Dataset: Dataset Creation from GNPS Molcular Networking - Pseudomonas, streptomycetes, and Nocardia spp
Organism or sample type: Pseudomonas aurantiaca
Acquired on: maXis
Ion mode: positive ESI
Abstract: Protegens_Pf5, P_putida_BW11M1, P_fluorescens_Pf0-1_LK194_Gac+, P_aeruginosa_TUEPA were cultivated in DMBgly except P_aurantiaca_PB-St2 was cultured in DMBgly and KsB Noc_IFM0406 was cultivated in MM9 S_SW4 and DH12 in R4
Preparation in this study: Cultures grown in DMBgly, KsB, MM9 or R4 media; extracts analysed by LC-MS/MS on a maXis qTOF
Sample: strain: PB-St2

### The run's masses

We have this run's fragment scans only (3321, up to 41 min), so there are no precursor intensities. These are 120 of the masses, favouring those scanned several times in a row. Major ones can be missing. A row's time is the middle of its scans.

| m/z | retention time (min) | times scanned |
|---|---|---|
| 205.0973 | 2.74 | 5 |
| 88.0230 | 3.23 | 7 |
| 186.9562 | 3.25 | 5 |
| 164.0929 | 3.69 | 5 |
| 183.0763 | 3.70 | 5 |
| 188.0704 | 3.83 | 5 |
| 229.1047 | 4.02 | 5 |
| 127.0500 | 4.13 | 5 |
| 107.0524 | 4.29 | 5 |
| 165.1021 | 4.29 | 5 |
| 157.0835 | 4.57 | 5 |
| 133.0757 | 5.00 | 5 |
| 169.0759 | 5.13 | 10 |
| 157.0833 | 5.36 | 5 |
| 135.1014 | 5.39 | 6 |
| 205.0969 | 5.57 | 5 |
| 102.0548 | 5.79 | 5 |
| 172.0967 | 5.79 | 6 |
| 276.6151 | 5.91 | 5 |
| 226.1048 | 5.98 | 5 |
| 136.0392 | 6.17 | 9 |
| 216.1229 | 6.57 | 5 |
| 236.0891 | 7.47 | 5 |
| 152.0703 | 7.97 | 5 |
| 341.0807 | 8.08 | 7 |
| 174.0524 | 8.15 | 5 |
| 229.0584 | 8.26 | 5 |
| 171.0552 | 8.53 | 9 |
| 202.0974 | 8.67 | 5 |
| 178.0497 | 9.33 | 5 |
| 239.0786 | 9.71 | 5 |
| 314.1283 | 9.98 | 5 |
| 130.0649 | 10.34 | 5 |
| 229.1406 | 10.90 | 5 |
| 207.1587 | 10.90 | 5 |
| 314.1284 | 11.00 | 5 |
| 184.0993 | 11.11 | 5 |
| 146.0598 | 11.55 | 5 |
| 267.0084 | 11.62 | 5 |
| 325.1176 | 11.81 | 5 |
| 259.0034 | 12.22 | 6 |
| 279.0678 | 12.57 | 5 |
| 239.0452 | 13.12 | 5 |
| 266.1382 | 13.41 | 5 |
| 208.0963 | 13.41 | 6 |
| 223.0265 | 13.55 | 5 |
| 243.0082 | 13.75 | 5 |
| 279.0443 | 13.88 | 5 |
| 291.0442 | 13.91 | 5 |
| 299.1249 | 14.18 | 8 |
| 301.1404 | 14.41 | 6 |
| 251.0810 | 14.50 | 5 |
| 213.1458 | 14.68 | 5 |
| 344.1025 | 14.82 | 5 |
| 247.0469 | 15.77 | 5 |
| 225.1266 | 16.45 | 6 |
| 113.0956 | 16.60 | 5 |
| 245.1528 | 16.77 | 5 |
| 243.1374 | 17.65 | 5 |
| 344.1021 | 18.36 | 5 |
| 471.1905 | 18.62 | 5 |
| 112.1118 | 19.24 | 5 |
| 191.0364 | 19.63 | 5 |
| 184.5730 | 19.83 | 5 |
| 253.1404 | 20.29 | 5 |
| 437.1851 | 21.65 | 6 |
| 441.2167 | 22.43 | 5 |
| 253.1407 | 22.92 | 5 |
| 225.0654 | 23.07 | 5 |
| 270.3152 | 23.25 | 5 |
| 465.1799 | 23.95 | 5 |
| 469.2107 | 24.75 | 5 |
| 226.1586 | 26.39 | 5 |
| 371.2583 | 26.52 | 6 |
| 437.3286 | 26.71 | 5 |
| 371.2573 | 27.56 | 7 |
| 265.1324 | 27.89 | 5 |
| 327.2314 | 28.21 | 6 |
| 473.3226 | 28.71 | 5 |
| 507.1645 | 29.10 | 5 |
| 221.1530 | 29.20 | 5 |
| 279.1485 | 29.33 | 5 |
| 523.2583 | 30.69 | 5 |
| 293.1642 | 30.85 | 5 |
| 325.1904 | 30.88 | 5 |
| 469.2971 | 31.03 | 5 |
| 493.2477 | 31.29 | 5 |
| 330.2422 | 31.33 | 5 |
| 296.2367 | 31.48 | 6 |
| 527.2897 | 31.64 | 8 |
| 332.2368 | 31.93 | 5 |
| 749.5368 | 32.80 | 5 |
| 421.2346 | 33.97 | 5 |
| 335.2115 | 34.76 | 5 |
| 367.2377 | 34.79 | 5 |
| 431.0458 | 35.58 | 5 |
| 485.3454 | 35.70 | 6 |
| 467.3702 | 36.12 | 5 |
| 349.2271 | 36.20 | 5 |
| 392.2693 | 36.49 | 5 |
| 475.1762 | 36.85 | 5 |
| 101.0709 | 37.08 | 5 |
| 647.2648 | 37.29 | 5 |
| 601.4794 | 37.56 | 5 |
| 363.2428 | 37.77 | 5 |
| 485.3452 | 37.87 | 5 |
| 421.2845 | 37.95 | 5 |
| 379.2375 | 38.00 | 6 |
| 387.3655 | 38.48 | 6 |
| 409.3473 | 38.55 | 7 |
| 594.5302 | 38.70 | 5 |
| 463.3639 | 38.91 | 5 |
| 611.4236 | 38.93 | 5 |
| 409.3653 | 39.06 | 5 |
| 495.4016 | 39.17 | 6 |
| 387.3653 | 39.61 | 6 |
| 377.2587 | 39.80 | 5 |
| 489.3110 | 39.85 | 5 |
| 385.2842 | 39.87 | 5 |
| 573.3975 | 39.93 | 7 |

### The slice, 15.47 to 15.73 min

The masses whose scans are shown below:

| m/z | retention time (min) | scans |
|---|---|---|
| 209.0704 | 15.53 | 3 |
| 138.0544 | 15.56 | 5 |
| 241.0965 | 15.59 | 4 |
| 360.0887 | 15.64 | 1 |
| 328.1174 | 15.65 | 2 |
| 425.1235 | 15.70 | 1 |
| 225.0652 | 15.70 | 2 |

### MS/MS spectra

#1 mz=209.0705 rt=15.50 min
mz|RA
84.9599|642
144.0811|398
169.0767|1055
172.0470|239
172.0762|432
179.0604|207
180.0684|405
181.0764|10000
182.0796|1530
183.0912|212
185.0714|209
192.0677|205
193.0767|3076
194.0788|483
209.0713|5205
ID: Likely formula C13H8N2O ([M+H]+, ion C13H9N2O+). Estimated probability 0.90.
Fragment ions: 209.0713 C13H9N2O+ precursor | 181.0764 C12H9N2+ (CO lost)

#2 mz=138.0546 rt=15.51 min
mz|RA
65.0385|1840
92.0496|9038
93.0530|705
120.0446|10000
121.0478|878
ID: Ion formula C7H8NO2+; adduct and structure open. Estimated probability 1.00. Likely class: Benzene and substituted derivatives.
Fragment ions: 120.0446 C7H6NO+ (H2O lost) | 92.0496 C6H6N+ (CH2O2 lost) | 65.0385 C5H5+ (C2H3NO2 lost)

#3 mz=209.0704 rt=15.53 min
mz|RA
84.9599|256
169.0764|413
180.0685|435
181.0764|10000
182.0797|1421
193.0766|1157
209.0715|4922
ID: Ion formula C13H9N2O+; adduct and structure open. Estimated probability 0.99.
Fragment ions: 209.0715 C13H9N2O+ precursor | 181.0764 C12H9N2+ (CO lost)

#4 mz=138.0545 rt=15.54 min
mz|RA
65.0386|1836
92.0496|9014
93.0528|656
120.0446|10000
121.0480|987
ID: Ion formula C7H8NO2+; adduct and structure open. Estimated probability 1.00. Likely class: Benzene and substituted derivatives.
Fragment ions: 120.0446 C7H6NO+ (H2O lost) | 92.0496 C6H6N+ (CH2O2 lost) | 65.0386 C5H5+ (C2H3NO2 lost)

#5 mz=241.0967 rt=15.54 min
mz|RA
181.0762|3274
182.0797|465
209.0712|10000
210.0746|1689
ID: Likely formula C14H12N2O2 ([M+H]+, ion C14H13N2O2+). Estimated probability 0.98.
Fragment ions: 209.0712 C13H9N2O+ (CH4O lost) | 181.0762 C12H9N2+ (C2H4O2 lost)
Ranked candidates for C14H12N2O2 [M+H]+: methyl 5,10-dihydrophenazine-1-carboxylate, COC(=O)c1cccc2c1Nc1ccccc1N2 40% | something else 60%

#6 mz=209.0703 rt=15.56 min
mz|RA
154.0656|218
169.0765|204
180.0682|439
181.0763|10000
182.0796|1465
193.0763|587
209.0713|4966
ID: Ion formula C13H9N2O+; adduct and structure open. Estimated probability 0.99.
Fragment ions: 209.0713 C13H9N2O+ precursor | 181.0763 C12H9N2+ (CO lost)

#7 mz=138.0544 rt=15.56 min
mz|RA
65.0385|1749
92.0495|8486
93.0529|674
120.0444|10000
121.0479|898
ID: Ion formula C7H8NO2+; adduct and structure open. Estimated probability 1.00. Likely class: Benzene and substituted derivatives.
Fragment ions: 120.0444 C7H6NO+ (H2O lost) | 92.0495 C6H6N+ (CH2O2 lost) | 65.0385 C5H5+ (C2H3NO2 lost)

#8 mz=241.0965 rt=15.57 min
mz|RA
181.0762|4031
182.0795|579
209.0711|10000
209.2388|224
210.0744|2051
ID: Likely formula C14H12N2O2 ([M+H]+, ion C14H13N2O2+). Estimated probability 0.98.
Fragment ions: 209.0711 C13H9N2O+ (CH4O lost) | 181.0762 C12H9N2+ (C2H4O2 lost)
Ranked candidates for C14H12N2O2 [M+H]+: methyl 5,10-dihydrophenazine-1-carboxylate, COC(=O)c1cccc2c1Nc1ccccc1N2 40% | something else 60%

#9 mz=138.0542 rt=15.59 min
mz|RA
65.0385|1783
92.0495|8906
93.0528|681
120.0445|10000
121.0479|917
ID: Ion formula C7H8NO2+; adduct and structure open. Estimated probability 1.00. Likely class: Benzene and substituted derivatives.
Fragment ions: 120.0445 C7H6NO+ (H2O lost) | 92.0495 C6H6N+ (CH2O2 lost) | 65.0385 C5H5+ (C2H3NO2 lost)

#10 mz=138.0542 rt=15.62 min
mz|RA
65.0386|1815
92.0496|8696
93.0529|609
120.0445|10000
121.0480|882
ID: Ion formula C7H8NO2+; adduct and structure open. Estimated probability 1.00. Likely class: Benzene and substituted derivatives.
Fragment ions: 120.0445 C7H6NO+ (H2O lost) | 92.0496 C6H6N+ (CH2O2 lost) | 65.0386 C5H5+ (C2H3NO2 lost)

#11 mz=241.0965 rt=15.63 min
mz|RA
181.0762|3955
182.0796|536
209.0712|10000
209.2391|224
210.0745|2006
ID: Likely formula C14H12N2O2 ([M+H]+, ion C14H13N2O2+). Estimated probability 0.98.
Fragment ions: 209.0712 C13H9N2O+ (CH4O lost) | 181.0762 C12H9N2+ (C2H4O2 lost)
Ranked candidates for C14H12N2O2 [M+H]+: methyl 5,10-dihydrophenazine-1-carboxylate, COC(=O)c1cccc2c1Nc1ccccc1N2 40% | something else 60%

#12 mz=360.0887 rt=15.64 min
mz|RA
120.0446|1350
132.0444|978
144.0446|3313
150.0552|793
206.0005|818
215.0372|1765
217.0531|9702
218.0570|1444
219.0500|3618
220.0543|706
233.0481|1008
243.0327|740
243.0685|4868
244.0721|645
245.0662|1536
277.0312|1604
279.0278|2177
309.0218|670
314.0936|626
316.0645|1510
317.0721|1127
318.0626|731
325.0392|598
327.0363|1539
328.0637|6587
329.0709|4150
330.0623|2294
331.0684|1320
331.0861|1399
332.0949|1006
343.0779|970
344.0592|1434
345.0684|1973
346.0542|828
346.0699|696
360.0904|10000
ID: Precursor loses CO to 332.0949, CH4O to 328.0637.

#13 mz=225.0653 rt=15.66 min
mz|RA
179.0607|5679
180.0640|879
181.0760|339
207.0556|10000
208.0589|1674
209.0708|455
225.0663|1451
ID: [M+H]+ of C13H8N2O2: phenazine-1-carboxylic acid, O=C(O)c1cccc2nc3ccccc3nc12, or an isomer much like it. Estimated probability 0.94. Likely class: Diazanaphthalenes.
Fragment ions: 225.0663 C13H9N2O2+ precursor | 207.0556 C13H7N2O+ (H2O lost) | 179.0607 C12H7N2+ (CH2O2 lost)
Ranked candidates for C13H8N2O2 [M+H]+: phenazine-1-carboxylic acid, O=C(O)c1cccc2nc3ccccc3nc12 47% | something else 53%

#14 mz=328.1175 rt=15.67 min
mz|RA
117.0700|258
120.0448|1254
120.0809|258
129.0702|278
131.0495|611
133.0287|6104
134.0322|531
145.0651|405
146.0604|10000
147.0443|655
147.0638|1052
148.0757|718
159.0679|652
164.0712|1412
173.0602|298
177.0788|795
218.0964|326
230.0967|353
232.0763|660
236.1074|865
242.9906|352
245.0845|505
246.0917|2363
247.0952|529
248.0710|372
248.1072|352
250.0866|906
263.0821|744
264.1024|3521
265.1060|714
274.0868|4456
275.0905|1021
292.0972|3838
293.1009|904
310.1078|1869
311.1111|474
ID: Likely formula C18H17NO5 ([M+H]+, ion C18H18NO5+). Estimated probability 0.98.
Fragment ions: 310.1078 C18H16NO4+ (H2O lost) | 292.0972 C18H14NO3+ (2 H2O lost) | 274.0868 C18H12NO2+ (3 H2O lost) | 264.1024 C17H14NO2+ (CH2O2 + H2O lost) | 250.0866 C16H12NO2+ (C2H6O3 lost) | 246.0917 C17H12NO+ | 236.1074 C16H14NO+ (C2H4O4 lost) | 232.0763 C16H10NO+ | 164.0712 C9H10NO2+ | 148.0757 C9H10NO+ | 147.0443 C9H7O2+ | 146.0604 C9H8NO+ | 145.0651 C10H9O+ | 133.0287 C8H5O2+ | 131.0495 C9H7O+ | 120.0448 C7H6NO+

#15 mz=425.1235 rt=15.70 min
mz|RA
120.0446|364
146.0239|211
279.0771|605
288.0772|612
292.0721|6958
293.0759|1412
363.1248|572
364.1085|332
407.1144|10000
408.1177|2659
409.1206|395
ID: Precursor loses H2O to 407.1144. Formula candidates: C22H16F3N4O2+, score 0.25.

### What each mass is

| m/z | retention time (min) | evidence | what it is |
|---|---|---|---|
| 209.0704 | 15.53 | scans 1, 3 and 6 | probably C13H8N2O [M+H]+ |
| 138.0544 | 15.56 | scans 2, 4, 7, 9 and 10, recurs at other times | C7H8NO2+ (perhaps background, or a peak's tail) |
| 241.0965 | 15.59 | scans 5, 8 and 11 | probably C14H12N2O2 [M+H]+ |
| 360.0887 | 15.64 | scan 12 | unassigned |
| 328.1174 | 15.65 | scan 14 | probably C18H17NO5 [M+H]+ |
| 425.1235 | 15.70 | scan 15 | unassigned |
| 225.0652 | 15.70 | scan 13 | phenazine-1-carboxylic acid or an isomer, C13H8N2O2 [M+H]+ |